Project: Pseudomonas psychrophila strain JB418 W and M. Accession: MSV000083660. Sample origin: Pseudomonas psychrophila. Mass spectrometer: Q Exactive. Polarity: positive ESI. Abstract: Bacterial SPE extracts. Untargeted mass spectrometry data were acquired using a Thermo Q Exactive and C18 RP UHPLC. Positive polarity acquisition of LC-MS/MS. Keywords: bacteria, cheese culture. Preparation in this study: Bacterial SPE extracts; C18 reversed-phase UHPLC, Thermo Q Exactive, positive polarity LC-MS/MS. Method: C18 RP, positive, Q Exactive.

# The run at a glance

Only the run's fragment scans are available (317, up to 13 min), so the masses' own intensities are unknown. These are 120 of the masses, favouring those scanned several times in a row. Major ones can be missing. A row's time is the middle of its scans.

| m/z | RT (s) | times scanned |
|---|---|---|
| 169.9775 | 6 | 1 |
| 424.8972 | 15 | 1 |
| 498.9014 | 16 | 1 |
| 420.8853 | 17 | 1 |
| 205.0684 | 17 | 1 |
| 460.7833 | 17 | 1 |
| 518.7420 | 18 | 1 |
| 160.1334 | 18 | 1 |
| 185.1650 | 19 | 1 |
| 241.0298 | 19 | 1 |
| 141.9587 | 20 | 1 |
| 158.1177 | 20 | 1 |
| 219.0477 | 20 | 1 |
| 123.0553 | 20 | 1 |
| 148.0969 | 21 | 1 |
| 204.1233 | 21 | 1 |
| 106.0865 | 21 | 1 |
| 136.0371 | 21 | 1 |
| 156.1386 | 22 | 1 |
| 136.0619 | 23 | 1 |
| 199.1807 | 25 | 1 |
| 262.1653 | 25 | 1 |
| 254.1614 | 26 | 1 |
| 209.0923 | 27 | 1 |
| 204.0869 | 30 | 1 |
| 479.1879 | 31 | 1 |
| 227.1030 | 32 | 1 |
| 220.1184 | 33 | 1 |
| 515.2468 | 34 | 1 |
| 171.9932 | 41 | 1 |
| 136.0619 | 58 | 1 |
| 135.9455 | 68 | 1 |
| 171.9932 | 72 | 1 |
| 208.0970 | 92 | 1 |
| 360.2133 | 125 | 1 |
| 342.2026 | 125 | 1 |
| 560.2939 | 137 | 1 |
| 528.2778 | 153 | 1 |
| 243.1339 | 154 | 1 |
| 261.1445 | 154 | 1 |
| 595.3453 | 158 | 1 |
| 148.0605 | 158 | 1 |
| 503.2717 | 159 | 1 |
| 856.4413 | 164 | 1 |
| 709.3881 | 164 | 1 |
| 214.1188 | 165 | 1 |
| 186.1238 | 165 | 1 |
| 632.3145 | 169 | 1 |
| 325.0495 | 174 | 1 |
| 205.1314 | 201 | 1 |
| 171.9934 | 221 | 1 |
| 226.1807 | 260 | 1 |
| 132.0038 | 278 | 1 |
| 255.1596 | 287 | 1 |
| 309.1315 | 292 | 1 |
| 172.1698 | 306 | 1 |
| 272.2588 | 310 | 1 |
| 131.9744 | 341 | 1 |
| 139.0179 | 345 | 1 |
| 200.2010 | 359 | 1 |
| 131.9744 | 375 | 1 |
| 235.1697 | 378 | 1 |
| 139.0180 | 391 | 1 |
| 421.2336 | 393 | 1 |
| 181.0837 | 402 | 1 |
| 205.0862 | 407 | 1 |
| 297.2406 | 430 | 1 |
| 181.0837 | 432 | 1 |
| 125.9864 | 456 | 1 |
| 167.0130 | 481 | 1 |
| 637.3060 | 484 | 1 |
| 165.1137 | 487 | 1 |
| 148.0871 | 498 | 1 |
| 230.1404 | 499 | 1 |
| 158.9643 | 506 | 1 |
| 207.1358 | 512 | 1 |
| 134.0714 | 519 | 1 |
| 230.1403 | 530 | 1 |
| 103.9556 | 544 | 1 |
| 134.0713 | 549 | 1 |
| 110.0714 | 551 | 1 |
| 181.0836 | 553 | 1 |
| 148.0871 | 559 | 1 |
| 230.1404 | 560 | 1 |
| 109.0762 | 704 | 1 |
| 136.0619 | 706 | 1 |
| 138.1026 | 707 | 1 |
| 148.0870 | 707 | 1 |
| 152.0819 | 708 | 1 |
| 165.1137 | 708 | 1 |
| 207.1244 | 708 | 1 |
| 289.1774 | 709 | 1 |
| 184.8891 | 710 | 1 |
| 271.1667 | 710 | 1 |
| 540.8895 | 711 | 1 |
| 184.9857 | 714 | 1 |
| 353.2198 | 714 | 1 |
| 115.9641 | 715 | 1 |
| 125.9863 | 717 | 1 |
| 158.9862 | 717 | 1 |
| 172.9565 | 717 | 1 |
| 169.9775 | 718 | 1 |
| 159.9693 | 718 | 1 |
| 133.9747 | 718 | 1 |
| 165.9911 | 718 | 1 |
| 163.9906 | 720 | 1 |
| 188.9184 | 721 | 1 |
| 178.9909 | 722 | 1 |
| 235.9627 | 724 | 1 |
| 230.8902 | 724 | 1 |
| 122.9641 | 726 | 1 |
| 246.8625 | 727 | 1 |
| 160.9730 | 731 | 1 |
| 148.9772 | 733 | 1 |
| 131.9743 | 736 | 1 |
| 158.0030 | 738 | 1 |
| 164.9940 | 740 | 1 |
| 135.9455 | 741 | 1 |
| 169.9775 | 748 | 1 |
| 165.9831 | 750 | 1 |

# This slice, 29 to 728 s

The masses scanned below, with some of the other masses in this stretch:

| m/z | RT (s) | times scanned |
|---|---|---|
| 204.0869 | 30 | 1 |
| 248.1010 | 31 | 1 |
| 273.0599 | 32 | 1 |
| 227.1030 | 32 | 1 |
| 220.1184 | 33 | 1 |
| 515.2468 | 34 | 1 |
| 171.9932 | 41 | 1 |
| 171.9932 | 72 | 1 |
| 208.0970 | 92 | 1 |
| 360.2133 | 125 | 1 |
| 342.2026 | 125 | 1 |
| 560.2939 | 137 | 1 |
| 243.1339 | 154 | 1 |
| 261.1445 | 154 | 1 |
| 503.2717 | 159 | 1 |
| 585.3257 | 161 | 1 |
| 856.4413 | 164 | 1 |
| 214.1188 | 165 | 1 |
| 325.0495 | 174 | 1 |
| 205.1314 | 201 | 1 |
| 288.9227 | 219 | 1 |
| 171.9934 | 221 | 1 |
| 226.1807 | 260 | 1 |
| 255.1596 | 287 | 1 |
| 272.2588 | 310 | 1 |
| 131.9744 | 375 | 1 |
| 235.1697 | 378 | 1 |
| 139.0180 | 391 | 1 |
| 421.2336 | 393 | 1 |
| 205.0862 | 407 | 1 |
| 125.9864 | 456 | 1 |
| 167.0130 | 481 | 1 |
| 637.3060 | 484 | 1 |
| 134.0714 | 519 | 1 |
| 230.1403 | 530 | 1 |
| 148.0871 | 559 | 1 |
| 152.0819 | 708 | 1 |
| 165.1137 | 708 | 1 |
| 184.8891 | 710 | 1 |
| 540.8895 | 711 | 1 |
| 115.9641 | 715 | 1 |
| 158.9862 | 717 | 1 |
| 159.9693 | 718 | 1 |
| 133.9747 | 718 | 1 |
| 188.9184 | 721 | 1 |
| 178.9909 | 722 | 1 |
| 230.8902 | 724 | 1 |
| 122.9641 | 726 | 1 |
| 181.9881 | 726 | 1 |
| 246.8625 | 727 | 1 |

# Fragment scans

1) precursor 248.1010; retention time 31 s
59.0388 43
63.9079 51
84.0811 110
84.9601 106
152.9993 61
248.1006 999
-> Composition C10H15N3NaO3+; not identified further. Another ion of the same compound would help confirm this.

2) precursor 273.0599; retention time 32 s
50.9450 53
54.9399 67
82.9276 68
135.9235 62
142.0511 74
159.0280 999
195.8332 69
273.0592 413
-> Likely formula C10H10N4O4 ([M+Na]+, ion C10H10N4NaO4+). A better scan would help confirm this.
Peaks:
273.0592: C10H10N4NaO4+ (precursor)
159.0280: C5H4N4NaO+
142.0511: C6H8NO3+

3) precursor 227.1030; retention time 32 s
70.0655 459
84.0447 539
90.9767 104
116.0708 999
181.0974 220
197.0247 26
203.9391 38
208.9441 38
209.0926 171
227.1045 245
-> PyroGlu-Pro, C10H14N2O4, [M+H]+, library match (level 2). SMILES O=C1CCC(C(=O)N2CCCC2C(=O)O)N1. Belongs to Organic acids and derivatives / Carboxylic acids and derivatives.
Peaks:
227.1045: C10H15N2O4+ (precursor)
209.0926: C10H13N2O3+
181.0974: C9H13N2O2+
116.0708: C5H10NO2+
84.0447: C4H6NO+ from *C1CCC(=O)N1
70.0655: C4H8N+ pyrrolinium (proline/pyrrolidine immonium)

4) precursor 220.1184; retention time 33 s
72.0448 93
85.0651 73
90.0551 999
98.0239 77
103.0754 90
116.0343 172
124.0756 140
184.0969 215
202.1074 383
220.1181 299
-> Level 2: pantothenic acid | C9H17NO5 | [M+H]+ | CC(C)(CO)C(O)C(=O)NCCC(=O)O.
Peaks:
220.1181: C9H18NO5+ (precursor)
202.1074: C9H16NO4+
184.0969: C9H14NO3+
124.0756: C7H10NO+
116.0343: C4H6NO3+ from *C(=O)NCCC(=O)O
103.0754: C5H11O2+ from *C(O)C(C)(C)CO
98.0239: C4H4NO2+
90.0551: C3H8NO2+
85.0651: C5H9O+
72.0448: C3H6NO+

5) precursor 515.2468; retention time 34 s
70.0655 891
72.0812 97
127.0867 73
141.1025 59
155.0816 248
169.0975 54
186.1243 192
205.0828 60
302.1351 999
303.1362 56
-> Likely formula C21H34N6O9 ([M+H]+, ion C21H35N6O9+). Likely class: Carboxylic acids and derivatives.
Peaks:
302.1351: C12H20N3O6+
186.1243: C8H16N3O2+
169.0975: C8H13N2O2+
155.0816: C7H11N2O2+
141.1025: C7H13N2O+
127.0867: C6H11N2O+
72.0812: C4H10N+
70.0655: C4H8N+
Structure candidates for C21H34N6O9 [M+H]+, most likely first:
CC(C)C(NC(=O)C(N)CC(N)=O)C(=O)N1CCCC1C(=O)NCC(=O)NC(CCC(=O)O)C(=O)O (in silico) 0.21
something else 0.79

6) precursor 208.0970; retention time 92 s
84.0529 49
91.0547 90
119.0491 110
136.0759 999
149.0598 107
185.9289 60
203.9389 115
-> Composition C11H14NO3+; not identified further.
Peaks:
149.0598: C9H9O2+
136.0759: C8H10NO+
119.0491: C8H7O+
91.0547: C7H7+

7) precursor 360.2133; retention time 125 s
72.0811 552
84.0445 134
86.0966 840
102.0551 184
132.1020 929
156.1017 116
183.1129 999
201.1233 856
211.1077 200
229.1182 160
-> [M+H]+ of C16H29N3O6; a weak lead is Glu-Val-Leu, CC(C)CC(NC(=O)C(NC(=O)C(N)CCC(=O)O)C(C)C)C(=O)O or something close to it.
Peaks:
229.1182: C10H17N2O4+
211.1077: C10H15N2O3+
201.1233: C9H17N2O3+
183.1129: C9H15N2O2+
156.1017: C8H14NO2+
132.1020: C6H14NO2+
102.0551: C4H8NO2+
86.0966: C5H12N+
84.0445: C4H6NO+
72.0811: C4H10N+
Structure candidates for C16H29N3O6 [M+H]+, most likely first:
Glu-Val-Leu, CC(C)CC(NC(=O)C(NC(=O)C(N)CCC(=O)O)C(C)C)C(=O)O 0.36
Glu-Val-Ile, CCC(C)C(NC(=O)C(NC(=O)C(N)CCC(=O)O)C(C)C)C(=O)O 0.05
something else 0.59

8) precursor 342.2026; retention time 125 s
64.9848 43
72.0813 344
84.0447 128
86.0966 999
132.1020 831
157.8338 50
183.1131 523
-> Comes out with scan 7, and the two masses fit one molecule, C16H29N3O6, as [M+H]+ there and [M+H-H2O]+ here. That would make the ion C16H28N3O5+.
Peaks:
183.1131: C9H15N2O2+
132.1020: C6H14NO2+
86.0966: C5H12N+
84.0447: C4H6NO+
72.0813: C4H10N+
Structure candidates for C16H27N3O5 [M+H]+, most likely first:
CC(C)CC(NC(=O)C(NC(=O)C1CCC(=O)N1)C(C)C)C(=O)O (in silico) 0.09
CCC(C)C(NC(=O)C(NC(=O)C1CCC(=O)N1)C(C)C)C(=O)O (in silico) 0.04
something else 0.87

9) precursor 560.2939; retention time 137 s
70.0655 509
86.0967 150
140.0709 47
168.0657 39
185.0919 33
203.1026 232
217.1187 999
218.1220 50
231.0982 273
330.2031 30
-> Likely formula C24H41N5O10 ([M+H]+, ion C24H42N5O10+). Likely class: Polypeptides.
Peaks:
231.0982: C9H15N2O5+
217.1187: C9H17N2O4+
203.1026: C8H15N2O4+
140.0709: C7H10NO2+
86.0967: C5H12N+
70.0655: C4H8N+
Structure candidates for C24H41N5O10 [M+H]+, most likely first:
CCC(C)C(NC(=O)C(CCC(=O)O)NC(=O)C(N)C(C)O)C(=O)N1CCCC1C(=O)NC(C(=O)O)C(C)O (in silico) 0.20
something else 0.80

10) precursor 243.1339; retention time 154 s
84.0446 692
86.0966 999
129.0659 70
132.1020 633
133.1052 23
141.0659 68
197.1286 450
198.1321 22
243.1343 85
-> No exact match. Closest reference: Pyroglutamylvaline, CC(C)C(NC(=O)C1CCC(=O)N1)C(=O)O ([M+H]+ 229.1183), shifted by +14.0157 (+CH2). So [M+H]+ of C11H18N2O4. Most simply one more CH2 (methylated form or homolog), position undetermined. The formula is firmer than the structure.
Peaks:
243.1343: C11H19N2O4+ (precursor)
197.1286: C10H17N2O2+
132.1020: C6H14NO2+
129.0659: C5H9N2O2+
86.0966: C5H12N+
84.0446: C4H6NO+

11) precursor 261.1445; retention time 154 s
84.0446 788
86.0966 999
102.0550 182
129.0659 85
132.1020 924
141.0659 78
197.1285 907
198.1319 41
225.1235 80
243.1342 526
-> Likely formula C11H20N2O5 ([M+H]+, ion C11H21N2O5+).
Peaks:
243.1342: C11H19N2O4+
225.1235: C11H17N2O3+
197.1285: C10H17N2O2+
141.0659: C6H9N2O2+
132.1020: C6H14NO2+
129.0659: C5H9N2O2+
102.0550: C4H8NO2+
86.0966: C5H12N+
84.0446: C4H6NO+
Structure candidates for C11H20N2O5 [M+H]+, most likely first:
glutamylisoleucine, CCC(C)C(NC(=O)C(N)CCC(=O)O)C(=O)O 0.43
Glu-Leu, CC(C)CC(NC(=O)C(N)CCC(=O)O)C(=O)O 0.03
gamma-Glu-Ile, CCC(C)C(NC(=O)CCC(N)C(=O)O)C(=O)O 0.03
something else 0.51

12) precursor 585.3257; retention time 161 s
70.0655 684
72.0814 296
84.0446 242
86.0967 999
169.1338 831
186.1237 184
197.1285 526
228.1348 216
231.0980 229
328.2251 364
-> [M+H]+ of C26H44N6O9; a weak lead is CC(C)CC(NC(=O)C(NC(=O)C1CCCN1C(=O)C(CCC(=O)O)NC(=O)C(N)CCC(N)=O)C(C)C)C(=O)O or something close to it.
Peaks:
231.0980: C9H15N2O5+
228.1348: C10H18N3O3+
197.1285: C10H17N2O2+
186.1237: C8H16N3O2+
169.1338: C9H17N2O+
86.0967: C5H12N+
84.0446: C4H6NO+
72.0814: C4H10N+
70.0655: C4H8N+
Structure candidates for C26H44N6O9 [M+H]+, most likely first:
CC(C)CC(NC(=O)C(NC(=O)C1CCCN1C(=O)C(CCC(=O)O)NC(=O)C(N)CCC(N)=O)C(C)C)C(=O)O 0.10
something else 0.90

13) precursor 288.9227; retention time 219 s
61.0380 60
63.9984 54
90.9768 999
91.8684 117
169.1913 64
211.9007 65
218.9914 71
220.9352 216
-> Reads as inorganic or metal-containing ion.

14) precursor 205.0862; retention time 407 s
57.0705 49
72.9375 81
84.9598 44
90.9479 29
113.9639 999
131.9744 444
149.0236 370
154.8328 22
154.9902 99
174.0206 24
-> Composition C12H13O3+; not identified further. A better scan would help confirm this. Some main peaks are unassigned, so the spectrum may be mixed.

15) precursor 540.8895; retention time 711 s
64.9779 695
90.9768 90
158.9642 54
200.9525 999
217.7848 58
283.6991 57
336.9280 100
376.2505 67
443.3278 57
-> Reads as inorganic or metal-containing ion.

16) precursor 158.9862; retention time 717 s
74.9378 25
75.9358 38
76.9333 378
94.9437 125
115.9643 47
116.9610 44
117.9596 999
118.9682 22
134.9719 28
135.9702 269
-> Reads as inorganic or metal-containing ion.

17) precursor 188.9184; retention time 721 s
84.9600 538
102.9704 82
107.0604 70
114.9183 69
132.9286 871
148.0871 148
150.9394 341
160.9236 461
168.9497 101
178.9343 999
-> Reads as inorganic or metal-containing ion.

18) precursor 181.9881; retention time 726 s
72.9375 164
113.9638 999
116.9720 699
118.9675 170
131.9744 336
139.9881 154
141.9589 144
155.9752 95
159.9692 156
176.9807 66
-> Reads as inorganic or metal-containing ion.

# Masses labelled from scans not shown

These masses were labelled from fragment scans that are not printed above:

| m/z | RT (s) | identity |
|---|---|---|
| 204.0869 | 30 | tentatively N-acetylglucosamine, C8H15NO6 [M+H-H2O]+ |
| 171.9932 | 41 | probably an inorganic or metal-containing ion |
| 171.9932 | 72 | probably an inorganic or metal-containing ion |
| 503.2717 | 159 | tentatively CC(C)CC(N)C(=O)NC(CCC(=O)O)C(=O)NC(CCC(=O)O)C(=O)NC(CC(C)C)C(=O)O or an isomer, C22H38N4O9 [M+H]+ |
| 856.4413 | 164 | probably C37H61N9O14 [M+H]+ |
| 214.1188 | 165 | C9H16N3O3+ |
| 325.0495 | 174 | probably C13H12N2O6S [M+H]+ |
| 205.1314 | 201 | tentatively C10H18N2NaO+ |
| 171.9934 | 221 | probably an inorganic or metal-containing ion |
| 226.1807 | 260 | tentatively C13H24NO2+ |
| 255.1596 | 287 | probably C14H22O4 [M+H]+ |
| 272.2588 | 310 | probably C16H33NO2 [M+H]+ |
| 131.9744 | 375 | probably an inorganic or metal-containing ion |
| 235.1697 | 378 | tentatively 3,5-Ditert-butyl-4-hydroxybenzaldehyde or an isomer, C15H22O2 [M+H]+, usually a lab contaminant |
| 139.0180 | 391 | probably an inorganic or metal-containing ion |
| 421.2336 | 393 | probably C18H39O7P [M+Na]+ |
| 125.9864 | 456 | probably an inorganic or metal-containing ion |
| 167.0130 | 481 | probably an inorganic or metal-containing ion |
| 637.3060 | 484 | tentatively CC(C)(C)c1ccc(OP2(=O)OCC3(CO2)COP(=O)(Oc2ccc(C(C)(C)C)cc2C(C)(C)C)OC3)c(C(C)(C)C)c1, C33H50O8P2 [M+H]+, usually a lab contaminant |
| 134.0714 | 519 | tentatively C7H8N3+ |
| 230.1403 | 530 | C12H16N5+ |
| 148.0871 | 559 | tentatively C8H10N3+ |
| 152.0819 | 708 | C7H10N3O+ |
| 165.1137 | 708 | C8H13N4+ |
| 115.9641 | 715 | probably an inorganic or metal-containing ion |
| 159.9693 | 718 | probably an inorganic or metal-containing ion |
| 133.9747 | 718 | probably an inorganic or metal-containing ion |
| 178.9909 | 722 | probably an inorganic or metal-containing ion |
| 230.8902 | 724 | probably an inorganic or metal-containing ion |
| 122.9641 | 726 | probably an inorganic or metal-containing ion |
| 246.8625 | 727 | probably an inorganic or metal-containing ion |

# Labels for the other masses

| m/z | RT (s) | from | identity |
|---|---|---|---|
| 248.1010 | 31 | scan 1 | probably C10H15N3NaO3+ |
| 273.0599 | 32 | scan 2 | probably C10H10N4O4 [M+Na]+ |
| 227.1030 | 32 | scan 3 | putatively PyroGlu-Pro, C10H14N2O4 [M+H]+ |
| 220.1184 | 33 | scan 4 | putatively pantothenic acid, C9H17NO5 [M+H]+ |
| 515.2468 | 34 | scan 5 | probably C21H34N6O9 [M+H]+ |
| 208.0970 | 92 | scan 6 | C11H14NO3+ |
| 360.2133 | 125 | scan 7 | tentatively Glu-Val-Leu or an isomer, C16H29N3O6 [M+H]+ |
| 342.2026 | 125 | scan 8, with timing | probably [M+H-H2O]+ of the molecule that gives 360.2133 (tentatively Glu-Val-Leu or an isomer) |
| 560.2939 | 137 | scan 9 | probably C24H41N5O10 [M+H]+ |
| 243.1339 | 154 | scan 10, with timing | probably [M+H-H2O]+ of the molecule that gives 261.1445 (C11H20N2O5) |
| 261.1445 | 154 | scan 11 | probably C11H20N2O5 [M+H]+ |
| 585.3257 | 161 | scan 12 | tentatively CC(C)CC(NC(=O)C(NC(=O)C1CCCN1C(=O)C(CCC(=O)O)NC(=O)C(N)CCC(N)=O)C(C)C)C(=O)O or an isomer, C26H44N6O9 [M+H]+ |
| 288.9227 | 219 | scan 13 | probably an inorganic or metal-containing ion |
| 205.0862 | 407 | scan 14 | probably C12H13O3+ (the spectrum may be mixed) |
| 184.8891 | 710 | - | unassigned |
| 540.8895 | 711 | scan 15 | probably an inorganic or metal-containing ion |
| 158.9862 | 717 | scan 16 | probably an inorganic or metal-containing ion |
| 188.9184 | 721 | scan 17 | probably an inorganic or metal-containing ion |
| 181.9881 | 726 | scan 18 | probably an inorganic or metal-containing ion |

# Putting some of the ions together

- At 125 s, 2 masses probably come from one molecule, tentatively Glu-Val-Leu or an isomer (C16H29N3O6): 360.2133 [M+H]+ and 342.2026 [M+H-H2O]+.
- At 154 s, 2 masses probably come from one molecule, C11H20N2O5: 261.1445 [M+H]+ and 243.1339 [M+H-H2O]+.